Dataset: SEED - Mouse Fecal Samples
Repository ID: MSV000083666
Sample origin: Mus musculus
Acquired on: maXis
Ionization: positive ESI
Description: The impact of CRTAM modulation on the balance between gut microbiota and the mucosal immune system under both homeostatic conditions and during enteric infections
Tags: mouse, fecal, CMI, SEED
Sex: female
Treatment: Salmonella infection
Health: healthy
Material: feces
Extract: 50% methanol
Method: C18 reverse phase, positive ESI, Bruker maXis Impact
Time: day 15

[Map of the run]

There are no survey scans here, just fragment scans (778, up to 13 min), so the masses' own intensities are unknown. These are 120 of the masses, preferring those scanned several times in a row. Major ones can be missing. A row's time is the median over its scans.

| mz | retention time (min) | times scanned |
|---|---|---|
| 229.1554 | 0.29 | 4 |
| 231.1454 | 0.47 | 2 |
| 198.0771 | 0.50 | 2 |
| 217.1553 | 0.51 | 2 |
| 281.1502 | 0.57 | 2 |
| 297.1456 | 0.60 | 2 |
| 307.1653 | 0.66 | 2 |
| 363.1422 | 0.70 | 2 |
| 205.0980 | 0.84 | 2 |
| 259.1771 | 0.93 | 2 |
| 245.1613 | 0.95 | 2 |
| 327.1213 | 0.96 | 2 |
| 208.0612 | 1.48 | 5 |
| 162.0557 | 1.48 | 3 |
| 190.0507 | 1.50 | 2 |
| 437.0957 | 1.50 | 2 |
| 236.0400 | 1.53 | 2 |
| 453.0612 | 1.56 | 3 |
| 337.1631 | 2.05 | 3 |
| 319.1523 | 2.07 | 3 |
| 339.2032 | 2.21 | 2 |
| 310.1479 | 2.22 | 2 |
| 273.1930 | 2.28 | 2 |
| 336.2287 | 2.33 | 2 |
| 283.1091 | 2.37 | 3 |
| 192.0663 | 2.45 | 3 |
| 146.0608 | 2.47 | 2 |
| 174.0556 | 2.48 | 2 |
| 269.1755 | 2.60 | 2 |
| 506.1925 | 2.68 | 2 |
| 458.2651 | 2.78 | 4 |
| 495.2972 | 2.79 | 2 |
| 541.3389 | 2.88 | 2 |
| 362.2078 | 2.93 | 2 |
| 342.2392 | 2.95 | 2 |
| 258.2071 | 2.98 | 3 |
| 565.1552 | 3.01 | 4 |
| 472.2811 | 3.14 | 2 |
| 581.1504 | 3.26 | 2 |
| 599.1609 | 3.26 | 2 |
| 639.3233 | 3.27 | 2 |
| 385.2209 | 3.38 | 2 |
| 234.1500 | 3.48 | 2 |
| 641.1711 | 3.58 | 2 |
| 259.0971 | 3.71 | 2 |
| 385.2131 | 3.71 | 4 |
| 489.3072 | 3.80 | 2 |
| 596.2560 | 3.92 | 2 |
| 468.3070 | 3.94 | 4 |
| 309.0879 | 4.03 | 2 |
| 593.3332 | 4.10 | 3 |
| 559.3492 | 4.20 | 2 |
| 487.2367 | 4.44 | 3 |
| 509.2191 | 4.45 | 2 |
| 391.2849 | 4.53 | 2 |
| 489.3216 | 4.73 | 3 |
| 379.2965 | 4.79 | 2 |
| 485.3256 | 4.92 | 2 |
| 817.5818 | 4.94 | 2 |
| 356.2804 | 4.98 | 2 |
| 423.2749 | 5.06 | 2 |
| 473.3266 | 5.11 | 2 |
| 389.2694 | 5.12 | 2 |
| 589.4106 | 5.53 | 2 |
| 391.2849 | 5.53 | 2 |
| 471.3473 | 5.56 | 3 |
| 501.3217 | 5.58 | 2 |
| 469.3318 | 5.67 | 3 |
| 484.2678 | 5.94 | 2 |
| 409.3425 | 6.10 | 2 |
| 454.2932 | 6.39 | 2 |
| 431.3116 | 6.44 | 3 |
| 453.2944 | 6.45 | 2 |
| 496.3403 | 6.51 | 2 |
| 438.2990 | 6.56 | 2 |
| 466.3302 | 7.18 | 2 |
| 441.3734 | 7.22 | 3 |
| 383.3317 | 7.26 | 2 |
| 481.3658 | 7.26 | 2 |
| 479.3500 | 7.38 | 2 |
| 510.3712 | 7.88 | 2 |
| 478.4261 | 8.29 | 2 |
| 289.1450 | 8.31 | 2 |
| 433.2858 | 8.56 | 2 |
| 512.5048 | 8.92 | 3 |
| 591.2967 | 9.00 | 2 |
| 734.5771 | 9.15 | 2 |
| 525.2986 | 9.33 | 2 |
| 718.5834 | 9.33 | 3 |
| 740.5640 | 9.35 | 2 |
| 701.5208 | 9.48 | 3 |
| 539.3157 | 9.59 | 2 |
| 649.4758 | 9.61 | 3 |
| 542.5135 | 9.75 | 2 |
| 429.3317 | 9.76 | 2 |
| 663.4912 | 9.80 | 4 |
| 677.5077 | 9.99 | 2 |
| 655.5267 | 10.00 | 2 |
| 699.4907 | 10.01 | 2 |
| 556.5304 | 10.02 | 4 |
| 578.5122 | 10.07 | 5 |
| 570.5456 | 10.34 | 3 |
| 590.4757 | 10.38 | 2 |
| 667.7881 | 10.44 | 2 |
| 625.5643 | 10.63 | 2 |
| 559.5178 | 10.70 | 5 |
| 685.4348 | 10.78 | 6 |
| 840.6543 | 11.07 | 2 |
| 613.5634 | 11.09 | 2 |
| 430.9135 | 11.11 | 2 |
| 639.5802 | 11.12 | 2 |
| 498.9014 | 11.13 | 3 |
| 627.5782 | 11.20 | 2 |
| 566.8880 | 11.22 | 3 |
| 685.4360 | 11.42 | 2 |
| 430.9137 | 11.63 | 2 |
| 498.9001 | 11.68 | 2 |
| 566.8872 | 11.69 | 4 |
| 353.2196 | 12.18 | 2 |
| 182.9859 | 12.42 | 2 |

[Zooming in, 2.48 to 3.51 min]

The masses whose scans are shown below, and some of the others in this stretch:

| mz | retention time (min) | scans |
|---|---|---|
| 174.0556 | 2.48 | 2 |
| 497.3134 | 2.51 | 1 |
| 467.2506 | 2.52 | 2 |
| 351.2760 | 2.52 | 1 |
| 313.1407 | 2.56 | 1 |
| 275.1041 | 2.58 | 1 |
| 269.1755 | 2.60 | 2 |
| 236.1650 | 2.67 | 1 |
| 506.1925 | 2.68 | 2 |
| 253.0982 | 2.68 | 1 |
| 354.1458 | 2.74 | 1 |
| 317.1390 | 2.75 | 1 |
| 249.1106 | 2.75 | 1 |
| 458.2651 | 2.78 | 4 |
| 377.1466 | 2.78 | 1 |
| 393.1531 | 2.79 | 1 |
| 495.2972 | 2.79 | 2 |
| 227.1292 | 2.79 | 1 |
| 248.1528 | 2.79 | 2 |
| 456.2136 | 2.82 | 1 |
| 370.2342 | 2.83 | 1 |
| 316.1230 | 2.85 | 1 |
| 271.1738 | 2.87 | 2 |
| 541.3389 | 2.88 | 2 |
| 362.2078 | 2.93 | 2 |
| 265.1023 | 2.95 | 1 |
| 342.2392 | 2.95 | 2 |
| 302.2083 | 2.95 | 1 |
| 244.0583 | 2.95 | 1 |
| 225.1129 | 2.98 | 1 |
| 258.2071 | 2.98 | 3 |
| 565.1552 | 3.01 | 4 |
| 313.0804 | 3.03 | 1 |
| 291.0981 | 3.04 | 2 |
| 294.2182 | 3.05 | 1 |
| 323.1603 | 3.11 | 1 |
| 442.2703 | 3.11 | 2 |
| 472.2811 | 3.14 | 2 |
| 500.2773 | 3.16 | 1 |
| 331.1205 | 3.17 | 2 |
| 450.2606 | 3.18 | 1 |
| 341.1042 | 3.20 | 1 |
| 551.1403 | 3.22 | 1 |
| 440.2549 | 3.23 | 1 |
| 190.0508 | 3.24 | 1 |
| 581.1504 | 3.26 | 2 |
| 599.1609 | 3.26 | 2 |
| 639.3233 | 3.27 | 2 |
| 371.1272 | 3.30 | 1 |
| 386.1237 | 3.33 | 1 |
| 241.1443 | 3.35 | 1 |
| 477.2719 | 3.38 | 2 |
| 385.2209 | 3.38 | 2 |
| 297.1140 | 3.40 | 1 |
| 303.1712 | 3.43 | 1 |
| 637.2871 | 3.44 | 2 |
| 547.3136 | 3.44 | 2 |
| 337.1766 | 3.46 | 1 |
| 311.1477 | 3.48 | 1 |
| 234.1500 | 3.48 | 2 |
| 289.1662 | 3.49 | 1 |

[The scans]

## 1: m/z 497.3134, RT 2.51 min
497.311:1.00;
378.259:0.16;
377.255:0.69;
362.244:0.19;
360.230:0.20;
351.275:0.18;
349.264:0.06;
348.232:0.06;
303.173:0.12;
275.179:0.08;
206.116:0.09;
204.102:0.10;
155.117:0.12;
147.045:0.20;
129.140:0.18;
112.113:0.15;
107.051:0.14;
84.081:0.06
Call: Ion formula probably C28H41N4O4+.
Candidates for C28H40N4O4 [M+H]+, with the chance of each:
  O=C1CC(c2ccc(O)cc2)NCCCNCCCCN(C(=O)CCc2ccc(O)cc2)CCCN1 (in silico), p=0.13
  none of these, p=0.87

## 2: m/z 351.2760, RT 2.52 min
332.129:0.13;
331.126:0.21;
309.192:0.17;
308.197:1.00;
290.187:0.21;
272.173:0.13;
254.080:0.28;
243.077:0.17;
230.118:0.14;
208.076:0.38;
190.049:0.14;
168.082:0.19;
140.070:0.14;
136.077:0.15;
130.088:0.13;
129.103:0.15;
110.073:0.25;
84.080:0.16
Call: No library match. No confident formula. Fragments with one fitting formula: 130.088 C6H12NO2+, 84.080 C5H10N+.

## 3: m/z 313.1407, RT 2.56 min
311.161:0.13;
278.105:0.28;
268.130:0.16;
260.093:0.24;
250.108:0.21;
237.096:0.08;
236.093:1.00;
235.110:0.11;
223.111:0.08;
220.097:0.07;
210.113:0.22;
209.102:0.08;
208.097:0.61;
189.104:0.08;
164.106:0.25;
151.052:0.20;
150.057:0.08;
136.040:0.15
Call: Likely formula C14H20N2O6 ([M+H]+, ion C14H21N2O6+). A better scan would help confirm this.

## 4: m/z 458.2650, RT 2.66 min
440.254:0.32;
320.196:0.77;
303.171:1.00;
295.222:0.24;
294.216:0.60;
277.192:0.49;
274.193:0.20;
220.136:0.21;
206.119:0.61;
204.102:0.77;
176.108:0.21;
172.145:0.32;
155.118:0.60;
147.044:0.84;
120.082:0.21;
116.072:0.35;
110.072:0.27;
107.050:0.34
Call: Fragment formulas: 320.196 C17H26N3O3+, 303.171 C17H23N2O3+, 147.044 C9H7O2+. Likely formula C25H35N3O5 ([M+H]+, ion C25H36N3O5+).

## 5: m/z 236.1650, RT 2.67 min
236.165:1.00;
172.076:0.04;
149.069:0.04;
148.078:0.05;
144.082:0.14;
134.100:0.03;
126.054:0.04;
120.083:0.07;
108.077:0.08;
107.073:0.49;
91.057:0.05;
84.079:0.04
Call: Assigned ions: 148.078 C9H10NO+, 126.054 C6H8NO2+. Likely formula C14H21NO2 ([M+H]+, ion C14H22NO2+).

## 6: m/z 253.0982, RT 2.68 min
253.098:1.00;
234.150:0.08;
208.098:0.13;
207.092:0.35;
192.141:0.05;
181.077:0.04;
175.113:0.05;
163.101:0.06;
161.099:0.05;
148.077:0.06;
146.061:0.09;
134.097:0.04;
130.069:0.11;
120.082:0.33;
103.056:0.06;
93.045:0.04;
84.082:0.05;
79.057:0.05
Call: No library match. No confident formula. Fragments with one fitting formula: 120.082 C8H10N+, 103.056 C8H7+, 84.082 C5H10N+.

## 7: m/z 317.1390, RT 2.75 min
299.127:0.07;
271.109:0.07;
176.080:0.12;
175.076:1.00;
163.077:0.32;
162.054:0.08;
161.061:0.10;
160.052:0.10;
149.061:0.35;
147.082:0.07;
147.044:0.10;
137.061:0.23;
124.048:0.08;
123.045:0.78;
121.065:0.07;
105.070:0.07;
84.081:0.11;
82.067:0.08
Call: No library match. No confident formula. Fragments with one fitting formula: 105.070 C8H9+, 84.081 C5H10N+, 82.067 C5H8N+.

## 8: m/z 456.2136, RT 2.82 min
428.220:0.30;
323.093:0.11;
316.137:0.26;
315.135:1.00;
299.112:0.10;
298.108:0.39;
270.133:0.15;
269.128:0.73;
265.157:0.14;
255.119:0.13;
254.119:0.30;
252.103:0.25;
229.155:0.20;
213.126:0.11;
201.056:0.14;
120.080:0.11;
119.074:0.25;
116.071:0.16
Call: Tentatively Renieramide, CC(C)CC1NC(=O)C(N)Cc2ccc(O)c(c2)Oc2ccc(cc2)CC(C(=O)O)NC1=O or a related isomer (C24H29N3O6, [M+H]+).
Candidates for C24H29N3O6 [M+H]+, with the chance of each:
  Renieramide, CC(C)CC1NC(=O)C(N)Cc2ccc(O)c(c2)Oc2ccc(cc2)CC(C(=O)O)NC1=O, p=0.35
  CCC(C)C1NC(=O)C(N)Cc2ccc(O)c(c2)Oc2ccc(cc2)CC(C(=O)O)NC1=O (in silico), p=0.07
  none of these, p=0.58

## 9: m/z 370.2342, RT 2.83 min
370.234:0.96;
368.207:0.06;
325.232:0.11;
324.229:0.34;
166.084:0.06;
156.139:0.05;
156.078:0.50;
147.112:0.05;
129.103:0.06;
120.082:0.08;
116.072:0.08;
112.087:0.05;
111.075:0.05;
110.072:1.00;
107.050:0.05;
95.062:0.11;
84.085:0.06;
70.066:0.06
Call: Ion formula probably C18H32N3O5+.

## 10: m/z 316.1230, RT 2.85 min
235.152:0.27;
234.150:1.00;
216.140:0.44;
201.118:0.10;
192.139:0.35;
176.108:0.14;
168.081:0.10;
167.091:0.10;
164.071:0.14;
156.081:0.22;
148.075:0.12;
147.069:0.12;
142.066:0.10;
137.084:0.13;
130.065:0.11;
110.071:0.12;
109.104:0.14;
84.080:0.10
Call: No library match. No confident formula. Fragments with one fitting formula: 84.080 C5H10N+.

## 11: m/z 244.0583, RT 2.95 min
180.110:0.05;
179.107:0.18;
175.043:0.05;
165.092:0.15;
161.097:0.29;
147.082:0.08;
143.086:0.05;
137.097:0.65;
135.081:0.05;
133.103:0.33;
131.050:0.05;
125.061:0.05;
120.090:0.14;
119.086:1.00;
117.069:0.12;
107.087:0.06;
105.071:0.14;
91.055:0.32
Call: The ion is C11H11NNaO4+. This ion alone may not settle the call. Some main peaks are unassigned, so the spectrum may be mixed.

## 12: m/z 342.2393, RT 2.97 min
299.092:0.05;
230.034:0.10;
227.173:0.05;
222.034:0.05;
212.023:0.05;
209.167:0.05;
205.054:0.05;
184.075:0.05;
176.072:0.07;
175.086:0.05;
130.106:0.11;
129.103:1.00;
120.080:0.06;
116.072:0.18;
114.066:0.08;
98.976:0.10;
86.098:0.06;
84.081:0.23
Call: Fragments: 129.103 C6H13N2O+, 116.072 C5H10NO2+, 114.066 C4H8N3O+, 84.081 C5H10N+. Ion formula probably C17H32N3O4+.

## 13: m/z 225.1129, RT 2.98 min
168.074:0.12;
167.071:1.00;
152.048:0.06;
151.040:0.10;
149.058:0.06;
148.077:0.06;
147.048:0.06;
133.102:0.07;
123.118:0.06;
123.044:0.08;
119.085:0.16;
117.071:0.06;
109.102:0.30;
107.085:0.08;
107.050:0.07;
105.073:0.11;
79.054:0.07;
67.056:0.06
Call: Likely formula C12H16O4 ([M+H]+, ion C12H17O4+).
Candidates for C12H16O4 [M+H]+, with the chance of each:
  syringylacetone, COc1cc(CCC(C)=O)cc(OC)c1O, p=0.12
  none of these, p=0.88

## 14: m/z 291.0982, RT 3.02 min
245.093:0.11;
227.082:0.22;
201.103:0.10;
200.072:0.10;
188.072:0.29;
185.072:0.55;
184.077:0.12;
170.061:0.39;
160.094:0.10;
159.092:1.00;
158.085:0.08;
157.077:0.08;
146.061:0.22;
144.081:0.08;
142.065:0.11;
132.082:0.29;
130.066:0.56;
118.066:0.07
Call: [M+H]+ of C14H14N2O5; best candidate, uncertain: Malonyltryptophan, O=C(O)CC(=O)NC(Cc1c[nH]c2ccccc12)C(=O)O.
Candidates for C14H14N2O5 [M+H]+, with the chance of each:
  Malonyltryptophan, O=C(O)CC(=O)NC(Cc1c[nH]c2ccccc12)C(=O)O, p=0.67
  none of these, p=0.33

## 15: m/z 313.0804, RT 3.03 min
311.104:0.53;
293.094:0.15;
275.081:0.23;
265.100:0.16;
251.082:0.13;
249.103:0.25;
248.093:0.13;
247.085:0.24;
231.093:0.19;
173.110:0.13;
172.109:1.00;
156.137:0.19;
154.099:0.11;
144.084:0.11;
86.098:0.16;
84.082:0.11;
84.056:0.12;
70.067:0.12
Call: Elutes with scan 14, and together they fit one molecule, C14H14N2O5, as [M+H]+ there and [M+Na]+ here. So this ion is probably C14H14N2NaO5+.

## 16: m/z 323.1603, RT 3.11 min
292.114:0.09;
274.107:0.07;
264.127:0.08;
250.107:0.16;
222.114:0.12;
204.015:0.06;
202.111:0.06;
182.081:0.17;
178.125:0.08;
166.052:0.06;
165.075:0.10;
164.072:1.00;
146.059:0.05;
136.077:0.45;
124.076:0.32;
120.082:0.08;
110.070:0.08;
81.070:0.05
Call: Ion formula probably C16H23N2O5+.

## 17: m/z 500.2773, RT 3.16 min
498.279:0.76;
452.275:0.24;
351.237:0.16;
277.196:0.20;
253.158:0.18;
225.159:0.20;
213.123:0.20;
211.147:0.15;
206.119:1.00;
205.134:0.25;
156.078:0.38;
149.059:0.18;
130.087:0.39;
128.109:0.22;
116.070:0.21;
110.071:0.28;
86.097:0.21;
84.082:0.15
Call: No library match. No confident formula. Neutral losses: CH4S to 452.275. Fragments with one fitting formula: 86.097 C5H12N+, 84.082 C5H10N+.

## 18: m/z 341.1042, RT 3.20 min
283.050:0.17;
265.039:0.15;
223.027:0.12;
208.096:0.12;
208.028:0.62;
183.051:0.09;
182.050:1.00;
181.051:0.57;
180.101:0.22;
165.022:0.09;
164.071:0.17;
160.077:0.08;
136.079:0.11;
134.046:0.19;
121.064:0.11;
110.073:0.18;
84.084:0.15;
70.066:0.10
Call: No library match. No confident formula. Fragments with one fitting formula: 70.066 C4H8N+.

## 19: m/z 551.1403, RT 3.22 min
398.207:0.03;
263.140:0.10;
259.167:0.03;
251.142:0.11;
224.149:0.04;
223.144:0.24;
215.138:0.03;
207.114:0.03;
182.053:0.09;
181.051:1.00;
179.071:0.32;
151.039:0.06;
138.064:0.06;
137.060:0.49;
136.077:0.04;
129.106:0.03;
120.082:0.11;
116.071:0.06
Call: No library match. No confident formula. Fragments with one fitting formula: 120.082 C8H10N+, 116.071 C5H10NO2+.

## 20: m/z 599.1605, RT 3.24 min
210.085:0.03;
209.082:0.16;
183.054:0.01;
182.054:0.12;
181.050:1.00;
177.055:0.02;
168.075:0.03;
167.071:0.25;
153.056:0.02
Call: Fragments: 181.050 C9H9O4+, 167.071 C9H11O3+. Ion formula probably C26H31O16+.

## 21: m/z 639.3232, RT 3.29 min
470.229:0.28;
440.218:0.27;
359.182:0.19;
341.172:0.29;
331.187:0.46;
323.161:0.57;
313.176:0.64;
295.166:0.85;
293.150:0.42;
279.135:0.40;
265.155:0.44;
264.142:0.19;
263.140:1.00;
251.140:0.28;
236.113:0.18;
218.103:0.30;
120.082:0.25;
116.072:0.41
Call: Ion formula probably C30H47N4O11+.
Candidates for C30H46N4O11 [M+H]+, with the chance of each:
  CC(C)CC(NC(=O)C(NCC(=O)C(O)C(O)C(O)CO)C(C)O)C(=O)NC(Cc1ccccc1)C(=O)N1CCCC1C(=O)O (in silico), p=0.14
  none of these, p=0.86

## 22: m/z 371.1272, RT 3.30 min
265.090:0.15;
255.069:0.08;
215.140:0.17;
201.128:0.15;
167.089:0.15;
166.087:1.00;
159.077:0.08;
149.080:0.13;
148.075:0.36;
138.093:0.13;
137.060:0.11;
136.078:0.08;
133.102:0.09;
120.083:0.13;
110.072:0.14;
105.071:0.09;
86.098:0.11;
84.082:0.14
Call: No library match. No confident formula. Fragments with one fitting formula: 136.078 C8H10NO+, 133.102 C10H13+, 105.071 C8H9+, 84.082 C5H10N+.

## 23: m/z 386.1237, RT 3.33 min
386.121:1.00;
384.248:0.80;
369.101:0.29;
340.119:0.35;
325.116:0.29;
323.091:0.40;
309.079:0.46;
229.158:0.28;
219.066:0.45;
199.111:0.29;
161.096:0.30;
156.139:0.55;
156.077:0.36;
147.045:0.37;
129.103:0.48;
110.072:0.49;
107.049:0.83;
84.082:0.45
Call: Ion formula probably C20H20NO7+.

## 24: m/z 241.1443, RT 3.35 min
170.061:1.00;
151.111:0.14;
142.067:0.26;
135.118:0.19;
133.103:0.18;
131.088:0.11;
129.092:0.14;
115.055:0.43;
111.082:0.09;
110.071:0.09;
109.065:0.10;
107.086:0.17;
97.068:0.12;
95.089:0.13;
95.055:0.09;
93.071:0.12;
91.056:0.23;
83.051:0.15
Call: Ion formula probably C13H21O4+. This spectrum alone may not be enough to confirm it.

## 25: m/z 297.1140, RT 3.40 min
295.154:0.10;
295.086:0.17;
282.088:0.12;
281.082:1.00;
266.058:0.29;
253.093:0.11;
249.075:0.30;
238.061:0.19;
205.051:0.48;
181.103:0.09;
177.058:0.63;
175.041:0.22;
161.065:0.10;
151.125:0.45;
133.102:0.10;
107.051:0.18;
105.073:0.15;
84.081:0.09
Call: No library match. No confident formula. Fragments with one fitting formula: 151.125 C9H15N2+, 84.081 C5H10N+.

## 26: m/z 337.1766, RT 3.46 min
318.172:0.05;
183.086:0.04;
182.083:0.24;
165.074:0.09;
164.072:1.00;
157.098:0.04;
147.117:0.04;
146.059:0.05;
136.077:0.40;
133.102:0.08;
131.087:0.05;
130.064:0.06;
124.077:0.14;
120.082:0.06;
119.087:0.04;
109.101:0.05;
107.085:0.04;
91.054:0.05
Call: Ion formula probably C17H25N2O5+.

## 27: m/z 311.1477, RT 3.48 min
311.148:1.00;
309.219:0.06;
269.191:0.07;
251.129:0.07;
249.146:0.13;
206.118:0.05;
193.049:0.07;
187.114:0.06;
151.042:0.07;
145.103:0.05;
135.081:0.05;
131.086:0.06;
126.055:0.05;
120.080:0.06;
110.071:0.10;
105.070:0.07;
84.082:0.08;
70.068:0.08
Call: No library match. No confident formula. Neutral losses: C2H4O2 to 251.129, C6H12O6 to 131.086. Fragments with one fitting formula: 145.103 C11H13+, 84.082 C5H10N+.

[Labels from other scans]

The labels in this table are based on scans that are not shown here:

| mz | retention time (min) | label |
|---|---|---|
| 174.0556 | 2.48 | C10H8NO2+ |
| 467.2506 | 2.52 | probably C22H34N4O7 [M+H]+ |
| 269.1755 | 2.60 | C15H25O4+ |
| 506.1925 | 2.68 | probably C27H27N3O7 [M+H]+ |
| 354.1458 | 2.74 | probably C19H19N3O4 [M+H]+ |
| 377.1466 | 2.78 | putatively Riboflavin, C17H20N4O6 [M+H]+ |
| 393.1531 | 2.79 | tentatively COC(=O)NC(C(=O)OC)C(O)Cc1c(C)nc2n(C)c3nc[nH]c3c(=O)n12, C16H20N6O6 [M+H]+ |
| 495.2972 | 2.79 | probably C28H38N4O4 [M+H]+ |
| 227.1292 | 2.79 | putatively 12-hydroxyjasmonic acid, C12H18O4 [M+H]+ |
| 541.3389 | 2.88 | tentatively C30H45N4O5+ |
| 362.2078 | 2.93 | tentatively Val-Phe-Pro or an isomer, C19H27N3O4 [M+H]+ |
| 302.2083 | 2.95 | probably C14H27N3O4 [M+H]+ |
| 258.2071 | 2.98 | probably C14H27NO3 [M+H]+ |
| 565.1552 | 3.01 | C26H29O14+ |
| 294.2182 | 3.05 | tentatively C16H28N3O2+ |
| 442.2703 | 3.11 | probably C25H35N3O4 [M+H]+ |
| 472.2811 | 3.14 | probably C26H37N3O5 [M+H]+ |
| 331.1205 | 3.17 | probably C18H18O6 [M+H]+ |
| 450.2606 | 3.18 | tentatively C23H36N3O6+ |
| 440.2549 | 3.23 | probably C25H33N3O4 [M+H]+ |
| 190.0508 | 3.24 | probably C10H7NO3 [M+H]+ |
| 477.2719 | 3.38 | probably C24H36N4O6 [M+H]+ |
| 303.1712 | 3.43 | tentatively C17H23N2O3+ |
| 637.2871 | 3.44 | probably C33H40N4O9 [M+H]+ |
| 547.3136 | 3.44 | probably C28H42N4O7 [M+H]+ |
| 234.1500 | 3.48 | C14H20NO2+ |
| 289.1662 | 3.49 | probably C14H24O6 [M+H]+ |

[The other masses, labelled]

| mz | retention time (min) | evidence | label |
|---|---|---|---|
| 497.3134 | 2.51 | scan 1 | tentatively C28H41N4O4+ |
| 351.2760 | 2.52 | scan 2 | unknown |
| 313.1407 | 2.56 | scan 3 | probably C14H20N2O6 [M+H]+ |
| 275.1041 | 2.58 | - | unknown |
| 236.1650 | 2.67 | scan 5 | probably C14H21NO2 [M+H]+ |
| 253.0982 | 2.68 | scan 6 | unknown |
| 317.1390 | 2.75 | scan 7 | unknown |
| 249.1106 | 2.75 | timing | probably [M+Na]+ of the molecule that gives 227.1292 (putatively 12-hydroxyjasmonic acid) |
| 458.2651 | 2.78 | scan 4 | probably C25H35N3O5 [M+H]+ |
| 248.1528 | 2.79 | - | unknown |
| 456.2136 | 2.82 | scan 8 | tentatively Renieramide or an isomer, C24H29N3O6 [M+H]+ |
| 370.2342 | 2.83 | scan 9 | tentatively C18H32N3O5+ |
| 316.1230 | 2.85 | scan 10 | unknown |
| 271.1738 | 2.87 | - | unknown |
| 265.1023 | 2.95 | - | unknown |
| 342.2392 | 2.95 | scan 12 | tentatively C17H32N3O4+ |
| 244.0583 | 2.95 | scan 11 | probably C11H11NNaO4+ (the spectrum may be mixed) |
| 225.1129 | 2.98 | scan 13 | probably C12H16O4 [M+H]+ |
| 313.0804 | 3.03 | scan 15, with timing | probably [M+Na]+ of the molecule that gives 291.0981 (tentatively Malonyltryptophan) |
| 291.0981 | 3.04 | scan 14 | tentatively Malonyltryptophan, C14H14N2O5 [M+H]+ |
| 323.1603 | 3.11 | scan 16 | tentatively C16H23N2O5+ |
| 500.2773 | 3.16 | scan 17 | unknown |
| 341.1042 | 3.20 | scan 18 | unknown |
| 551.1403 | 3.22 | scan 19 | unknown |
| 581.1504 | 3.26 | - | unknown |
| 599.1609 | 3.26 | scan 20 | tentatively C26H31O16+ |
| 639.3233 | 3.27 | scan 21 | tentatively C30H47N4O11+ |
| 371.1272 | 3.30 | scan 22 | unknown |
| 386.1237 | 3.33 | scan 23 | tentatively C20H20NO7+ |
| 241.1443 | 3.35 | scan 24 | tentatively C13H21O4+ |
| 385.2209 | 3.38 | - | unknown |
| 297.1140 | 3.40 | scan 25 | unknown |
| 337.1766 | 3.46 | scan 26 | tentatively C17H25N2O5+ |
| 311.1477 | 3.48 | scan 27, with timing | probably [M+Na]+ of the molecule that gives 289.1662 (C14H24O6) |

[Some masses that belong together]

- At 2.79 min, 2 masses probably come from one molecule, putatively 12-hydroxyjasmonic acid (C12H18O4): 227.1292 [M+H]+ and 249.1106 [M+Na]+.
- At 3.04 min, 2 masses probably come from one molecule, tentatively Malonyltryptophan (C14H14N2O5): 291.0981 [M+H]+ and 313.0804 [M+Na]+.
- At 3.49 min, 2 masses probably come from one molecule, C14H24O6: 289.1662 [M+H]+ and 311.1477 [M+Na]+.